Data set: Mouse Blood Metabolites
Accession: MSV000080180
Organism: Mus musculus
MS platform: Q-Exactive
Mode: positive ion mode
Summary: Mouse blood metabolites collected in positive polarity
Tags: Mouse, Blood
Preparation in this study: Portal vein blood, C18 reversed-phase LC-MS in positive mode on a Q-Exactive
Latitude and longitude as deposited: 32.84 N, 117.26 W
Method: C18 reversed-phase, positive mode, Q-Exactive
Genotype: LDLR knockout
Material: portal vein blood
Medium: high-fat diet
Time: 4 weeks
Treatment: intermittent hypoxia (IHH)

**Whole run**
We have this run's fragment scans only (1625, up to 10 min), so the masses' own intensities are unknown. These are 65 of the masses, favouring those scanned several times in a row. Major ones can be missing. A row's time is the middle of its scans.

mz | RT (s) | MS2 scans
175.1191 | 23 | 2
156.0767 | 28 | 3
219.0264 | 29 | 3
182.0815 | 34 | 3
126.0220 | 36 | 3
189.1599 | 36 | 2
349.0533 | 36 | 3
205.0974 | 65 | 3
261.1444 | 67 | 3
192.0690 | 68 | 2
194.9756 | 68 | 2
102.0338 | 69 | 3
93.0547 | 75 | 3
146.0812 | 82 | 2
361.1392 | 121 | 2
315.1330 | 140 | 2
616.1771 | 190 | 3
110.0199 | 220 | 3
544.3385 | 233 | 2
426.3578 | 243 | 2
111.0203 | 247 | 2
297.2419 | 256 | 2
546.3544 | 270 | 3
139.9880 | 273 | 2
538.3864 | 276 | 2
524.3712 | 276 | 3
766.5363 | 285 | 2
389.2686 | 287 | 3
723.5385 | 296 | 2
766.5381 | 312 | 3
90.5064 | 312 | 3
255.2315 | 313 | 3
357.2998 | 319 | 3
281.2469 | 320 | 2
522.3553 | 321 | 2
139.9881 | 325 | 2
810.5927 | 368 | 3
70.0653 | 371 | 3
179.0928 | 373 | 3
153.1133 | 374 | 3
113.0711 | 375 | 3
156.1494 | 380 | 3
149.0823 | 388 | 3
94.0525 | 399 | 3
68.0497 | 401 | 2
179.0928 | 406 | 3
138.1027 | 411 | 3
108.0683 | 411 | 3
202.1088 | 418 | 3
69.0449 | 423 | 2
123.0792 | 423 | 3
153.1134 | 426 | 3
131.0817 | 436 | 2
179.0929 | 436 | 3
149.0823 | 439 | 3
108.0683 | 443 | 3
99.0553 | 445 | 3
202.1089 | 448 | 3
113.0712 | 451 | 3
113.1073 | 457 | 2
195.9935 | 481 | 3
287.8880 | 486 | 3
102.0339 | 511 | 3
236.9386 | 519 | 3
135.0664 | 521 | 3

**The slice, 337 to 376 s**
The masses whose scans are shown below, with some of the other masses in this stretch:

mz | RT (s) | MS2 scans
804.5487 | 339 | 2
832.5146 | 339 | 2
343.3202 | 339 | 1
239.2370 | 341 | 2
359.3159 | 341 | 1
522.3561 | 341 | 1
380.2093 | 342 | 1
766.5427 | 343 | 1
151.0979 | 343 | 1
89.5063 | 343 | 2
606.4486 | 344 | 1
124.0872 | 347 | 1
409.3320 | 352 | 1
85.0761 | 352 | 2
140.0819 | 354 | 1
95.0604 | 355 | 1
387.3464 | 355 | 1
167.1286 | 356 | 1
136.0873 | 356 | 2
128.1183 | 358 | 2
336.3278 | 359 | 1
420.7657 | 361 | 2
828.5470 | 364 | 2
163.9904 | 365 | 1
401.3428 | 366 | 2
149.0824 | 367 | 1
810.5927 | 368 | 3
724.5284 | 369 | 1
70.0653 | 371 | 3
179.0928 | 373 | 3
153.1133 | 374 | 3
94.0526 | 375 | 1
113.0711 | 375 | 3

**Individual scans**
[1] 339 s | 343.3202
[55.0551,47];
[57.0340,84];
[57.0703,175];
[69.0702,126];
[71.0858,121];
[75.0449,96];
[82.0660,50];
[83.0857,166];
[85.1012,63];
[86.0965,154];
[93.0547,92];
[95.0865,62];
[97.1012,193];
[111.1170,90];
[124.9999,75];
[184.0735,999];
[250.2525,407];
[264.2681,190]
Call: Low-mass fragments fit 111.1170 C8H15+, 97.1012 C7H13+, 95.0865 C7H11+, 93.0547 C3H9O3+, 86.0965 C5H12N+, 85.1012 C6H13+, 83.0857 C6H11+, 75.0449 C3H7O2+, 71.0858 C5H11+, 69.0702 C5H9+, 57.0703 C4H9+, 57.0340 C3H5O+. Formula: undetermined. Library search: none.

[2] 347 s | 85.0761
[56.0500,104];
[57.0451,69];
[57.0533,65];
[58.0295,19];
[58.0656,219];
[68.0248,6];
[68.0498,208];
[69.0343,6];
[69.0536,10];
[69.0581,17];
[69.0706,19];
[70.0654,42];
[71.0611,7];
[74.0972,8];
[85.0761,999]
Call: C4H9N2+; most likely C4H8N2 as [M+H]+. No structure assigned.
Peak formulas, by exact mass: m/z 85.0761 C4H9N2+ precursor; m/z 68.0498 C4H6N+ loss of NH3; m/z 58.0656 C3H8N+ loss of HCN; m/z 57.0451 C2H5N2+ loss of C2H4; m/z 56.0500 C3H6N+ loss of CH3N

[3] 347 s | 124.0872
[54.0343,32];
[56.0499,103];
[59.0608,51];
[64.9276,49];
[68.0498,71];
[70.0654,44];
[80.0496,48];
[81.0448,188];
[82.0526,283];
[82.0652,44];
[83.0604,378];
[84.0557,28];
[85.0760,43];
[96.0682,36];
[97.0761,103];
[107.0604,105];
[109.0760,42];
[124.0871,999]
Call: The ion is C6H10N3+.
Peak formulas, by exact mass: m/z 124.0871 C6H10N3+ precursor; m/z 107.0604 C6H7N2+ loss of NH3; m/z 97.0761 C5H9N2+ loss of HCN; m/z 85.0760 C4H9N2+ loss of C2HN; m/z 84.0557 C3H6N3+ loss of C3H4; m/z 83.0604 C4H7N2+ loss of C2H3N; m/z 82.0652 C5H8N+ loss of CH2N2; m/z 81.0448 C4H5N2+ loss of C2H5N; m/z 80.0496 C5H6N+ loss of CH4N2; m/z 70.0654 C4H8N+ loss of C2H2N2; m/z 68.0498 C4H6N+ loss of C2H4N2; m/z 59.0608 C2H7N2+ loss of C4H3N; m/z 56.0499 C3H6N+ loss of C3H4N2; m/z 54.0343 C3H4N+ loss of C3H6N2

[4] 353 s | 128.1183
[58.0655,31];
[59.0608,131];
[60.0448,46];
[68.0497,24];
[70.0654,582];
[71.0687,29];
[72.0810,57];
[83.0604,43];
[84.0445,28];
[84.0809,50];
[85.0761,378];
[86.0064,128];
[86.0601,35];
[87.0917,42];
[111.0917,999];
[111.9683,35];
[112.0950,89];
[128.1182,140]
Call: The ion is C6H14N3+.
Chance of each structure for C6H13N3 [M+H]+: 2-(2-methyl-4,5-dihydroimidazol-1-yl)ethanamine, CC1=NCCN1CCN 0.10; something else 0.90
Peak formulas, by exact mass: m/z 128.1182 C6H14N3+ precursor; m/z 111.0917 C6H11N2+ loss of NH3; m/z 87.0917 C4H11N2+ loss of C2H3N; m/z 85.0761 C4H9N2+ loss of C2H5N; m/z 84.0809 C5H10N+ loss of CH4N2; m/z 83.0604 C4H7N2+ loss of C2H7N; m/z 72.0810 C4H10N+ loss of C2H4N2; m/z 70.0654 C4H8N+ loss of C2H6N2; m/z 59.0608 C2H7N2+ loss of C4H7N

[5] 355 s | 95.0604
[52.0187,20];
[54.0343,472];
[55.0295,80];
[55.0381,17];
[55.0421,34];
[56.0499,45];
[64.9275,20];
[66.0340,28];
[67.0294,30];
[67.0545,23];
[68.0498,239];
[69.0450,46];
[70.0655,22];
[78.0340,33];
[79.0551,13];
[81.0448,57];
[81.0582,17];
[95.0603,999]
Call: The ion is C5H7N2+.
Peak formulas, by exact mass: m/z 95.0603 C5H7N2+ precursor; m/z 81.0448 C4H5N2+ loss of CH2; m/z 78.0340 C5H4N+ loss of NH3; m/z 69.0450 C3H5N2+ loss of C2H2; m/z 68.0498 C4H6N+ loss of HCN; m/z 67.0294 C3H3N2+ loss of C2H4; m/z 66.0340 C4H4N+ loss of CH3N; m/z 56.0499 C3H6N+ loss of C2HN; m/z 55.0295 C2H3N2+ loss of C3H4; m/z 54.0343 C3H4N+ loss of C2H3N; m/z 52.0187 C3H2N+ loss of C2H5N

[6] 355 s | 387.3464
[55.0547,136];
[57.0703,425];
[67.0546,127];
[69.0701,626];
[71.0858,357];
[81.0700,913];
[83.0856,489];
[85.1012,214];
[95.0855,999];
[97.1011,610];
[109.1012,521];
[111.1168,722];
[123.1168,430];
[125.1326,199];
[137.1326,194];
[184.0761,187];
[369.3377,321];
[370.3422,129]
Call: Level 3: related to MG 18:0, with +C2H4 (+28.0313 Da). Ion C23H47O4+, neutral C23H46O4. Probably C2H4 more (chain two carbons longer, or two methyls); the site is not known. The formula is firmer than the structure.
Peak formulas, by exact mass: m/z 369.3377 C23H45O3+ loss of H2O; m/z 137.1326 C10H17+; m/z 125.1326 C9H17+; m/z 123.1168 C9H15+; m/z 111.1168 C8H15+; m/z 109.1012 C8H13+; m/z 97.1011 C7H13+; m/z 95.0855 C7H11+; m/z 85.1012 C6H13+; m/z 83.0856 C6H11+; m/z 81.0700 C6H9+; m/z 71.0858 C5H11+; m/z 69.0701 C5H9+; m/z 67.0546 C5H7+; m/z 57.0703 C4H9+; m/z 55.0547 C4H7+

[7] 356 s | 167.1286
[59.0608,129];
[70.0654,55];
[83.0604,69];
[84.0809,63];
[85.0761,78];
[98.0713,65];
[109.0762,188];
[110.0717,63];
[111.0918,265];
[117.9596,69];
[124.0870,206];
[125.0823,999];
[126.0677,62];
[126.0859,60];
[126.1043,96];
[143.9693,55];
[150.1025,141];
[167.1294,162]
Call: The ion is C8H15N4+.
Peak formulas, by exact mass: m/z 167.1294 C8H15N4+ precursor; m/z 150.1025 C8H12N3+ loss of NH3; m/z 125.0823 C5H9N4+ loss of C3H6; m/z 124.0870 C6H10N3+ loss of C2H5N; m/z 111.0918 C6H11N2+ loss of C2H4N2; m/z 110.0717 C5H8N3+ loss of C3H7N; m/z 109.0762 C6H9N2+ loss of C2H6N2; m/z 98.0713 C4H8N3+ loss of C4H7N; m/z 85.0761 C4H9N2+ loss of C4H6N2; m/z 84.0809 C5H10N+ loss of C3H5N3; m/z 83.0604 C4H7N2+ loss of C4H8N2; m/z 70.0654 C4H8N+ loss of C4H7N3; m/z 59.0608 C2H7N2+

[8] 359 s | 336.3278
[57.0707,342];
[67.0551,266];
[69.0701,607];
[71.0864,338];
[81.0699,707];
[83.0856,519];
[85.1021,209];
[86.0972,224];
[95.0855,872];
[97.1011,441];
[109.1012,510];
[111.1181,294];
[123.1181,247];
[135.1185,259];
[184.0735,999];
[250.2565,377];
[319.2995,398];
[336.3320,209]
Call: Low-mass fragments fit 109.1012 C8H13+, 97.1011 C7H13+, 95.0855 C7H11+, 86.0972 C5H12N+, 85.1021 C6H13+, 83.0856 C6H11+, 81.0699 C6H9+, 71.0864 C5H11+, 69.0701 C5H9+, 67.0551 C5H7+, 57.0707 C4H9+. Formula: undetermined. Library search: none.

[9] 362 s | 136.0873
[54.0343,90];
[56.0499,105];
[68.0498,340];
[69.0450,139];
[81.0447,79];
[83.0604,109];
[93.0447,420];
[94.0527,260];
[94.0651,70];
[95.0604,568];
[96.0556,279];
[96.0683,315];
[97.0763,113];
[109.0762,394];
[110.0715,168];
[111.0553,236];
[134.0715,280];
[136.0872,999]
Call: The ion is C7H10N3+.
Peak formulas, by exact mass: m/z 136.0872 C7H10N3+ precursor; m/z 110.0715 C5H8N3+ loss of C2H2; m/z 109.0762 C6H9N2+ loss of HCN; m/z 97.0763 C5H9N2+ loss of C2HN; m/z 96.0556 C4H6N3+ loss of C3H4; m/z 95.0604 C5H7N2+ loss of C2H3N; m/z 94.0651 C6H8N+ loss of CH2N2; m/z 94.0527 C5H6N2+•; m/z 93.0447 C5H5N2+ loss of C2H5N; m/z 83.0604 C4H7N2+ loss of C3H3N; m/z 81.0447 C4H5N2+ loss of C3H5N; m/z 69.0450 C3H5N2+ loss of C4H5N; m/z 68.0498 C4H6N+ loss of C3H4N2; m/z 56.0499 C3H6N+ loss of C4H4N2; m/z 54.0343 C3H4N+ loss of C4H6N2

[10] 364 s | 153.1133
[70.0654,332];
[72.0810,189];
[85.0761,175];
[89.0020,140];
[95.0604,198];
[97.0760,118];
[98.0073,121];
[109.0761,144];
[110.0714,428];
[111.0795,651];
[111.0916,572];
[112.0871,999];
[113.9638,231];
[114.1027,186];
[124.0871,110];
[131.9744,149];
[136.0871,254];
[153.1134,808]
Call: The ion is C7H13N4+.
Peak formulas, by exact mass: m/z 153.1134 C7H13N4+ precursor; m/z 136.0871 C7H10N3+ loss of NH3; m/z 124.0871 C6H10N3+ loss of CH3N; m/z 114.1027 C5H12N3+ loss of C2HN; m/z 112.0871 C5H10N3+ loss of C2H3N; m/z 111.0916 C6H11N2+ loss of CH2N2; m/z 110.0714 C5H8N3+ loss of C2H5N; m/z 109.0761 C6H9N2+ loss of CH4N2; m/z 97.0760 C5H9N2+ loss of C2H4N2; m/z 95.0604 C5H7N2+ loss of C2H6N2; m/z 85.0761 C4H9N2+ loss of C3H4N2; m/z 72.0810 C4H10N+ loss of C3H3N3; m/z 70.0654 C4H8N+ loss of C3H5N3

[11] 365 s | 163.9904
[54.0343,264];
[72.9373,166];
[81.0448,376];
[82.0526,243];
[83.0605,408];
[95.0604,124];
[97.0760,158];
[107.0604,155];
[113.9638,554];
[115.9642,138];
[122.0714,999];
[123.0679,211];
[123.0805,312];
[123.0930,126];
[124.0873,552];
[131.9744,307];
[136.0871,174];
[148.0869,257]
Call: Formula: undetermined. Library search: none.

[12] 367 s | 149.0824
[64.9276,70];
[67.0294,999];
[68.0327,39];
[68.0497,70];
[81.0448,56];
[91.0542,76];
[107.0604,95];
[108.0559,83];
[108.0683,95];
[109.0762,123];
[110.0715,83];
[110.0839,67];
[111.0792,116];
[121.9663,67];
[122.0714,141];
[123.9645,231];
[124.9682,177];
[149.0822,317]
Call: The ion is C7H9N4+.
Chance of each structure for C7H8N4 [M+H]+: (2,6-dimethylpyrimidin-4-yl)cyanamide, Cc1cc(NC#N)nc(C)n1 0.14; something else 0.86
Peak formulas, by exact mass: m/z 149.0822 C7H9N4+ precursor; m/z 122.0714 C6H8N3+ loss of HCN; m/z 110.0715 C5H8N3+ loss of C2HN; m/z 109.0762 C6H9N2+ loss of CN2; m/z 108.0559 C5H6N3+ loss of C2H3N; m/z 107.0604 C6H7N2+ loss of CH2N2; m/z 81.0448 C4H5N2+ loss of C3H4N2; m/z 68.0497 C4H6N+ loss of C3H3N3; m/z 67.0294 C3H3N2+ loss of C4H6N2

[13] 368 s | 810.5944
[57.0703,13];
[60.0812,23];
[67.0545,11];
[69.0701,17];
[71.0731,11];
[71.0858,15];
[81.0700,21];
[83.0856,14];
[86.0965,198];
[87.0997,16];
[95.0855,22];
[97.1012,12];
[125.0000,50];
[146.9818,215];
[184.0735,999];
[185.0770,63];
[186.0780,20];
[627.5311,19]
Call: C46H85NO8P+; most likely C46H84NO8P as [M+H]+. No structure assigned. Class: Glycerophospholipids.
Peak formulas, by exact mass: m/z 184.0735 C5H15NO4P+; m/z 125.0000 C2H6O4P+; m/z 86.0965 C5H12N+

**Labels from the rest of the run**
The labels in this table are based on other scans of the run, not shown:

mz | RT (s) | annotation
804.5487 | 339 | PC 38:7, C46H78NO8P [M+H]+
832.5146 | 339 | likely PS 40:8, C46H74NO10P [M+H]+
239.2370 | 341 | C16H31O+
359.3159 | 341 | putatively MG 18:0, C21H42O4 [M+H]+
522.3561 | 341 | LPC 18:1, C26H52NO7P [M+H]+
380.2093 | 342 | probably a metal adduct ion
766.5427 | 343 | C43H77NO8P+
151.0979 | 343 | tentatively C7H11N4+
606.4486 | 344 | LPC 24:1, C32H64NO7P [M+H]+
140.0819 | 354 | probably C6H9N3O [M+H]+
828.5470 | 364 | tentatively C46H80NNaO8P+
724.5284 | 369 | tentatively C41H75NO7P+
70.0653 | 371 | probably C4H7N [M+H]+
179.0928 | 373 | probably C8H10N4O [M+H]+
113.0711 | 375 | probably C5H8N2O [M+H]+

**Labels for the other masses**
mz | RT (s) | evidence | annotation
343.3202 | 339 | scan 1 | unlabelled
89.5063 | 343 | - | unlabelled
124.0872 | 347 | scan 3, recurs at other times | C6H10N3+ (perhaps background, or a peak's tail)
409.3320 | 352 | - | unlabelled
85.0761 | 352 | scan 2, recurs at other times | probably C4H8N2 [M+H]+ (perhaps background, or a peak's tail)
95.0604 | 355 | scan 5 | C5H7N2+
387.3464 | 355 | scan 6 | C23H47O4+
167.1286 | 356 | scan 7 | C8H15N4+
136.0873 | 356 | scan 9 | C7H10N3+
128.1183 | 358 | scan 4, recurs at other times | C6H14N3+ (perhaps background, or a peak's tail)
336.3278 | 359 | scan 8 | unlabelled
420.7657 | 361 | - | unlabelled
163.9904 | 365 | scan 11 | unlabelled
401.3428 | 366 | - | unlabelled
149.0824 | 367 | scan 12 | C7H9N4+
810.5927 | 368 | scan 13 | probably C46H84NO8P [M+H]+
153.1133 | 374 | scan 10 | C7H13N4+
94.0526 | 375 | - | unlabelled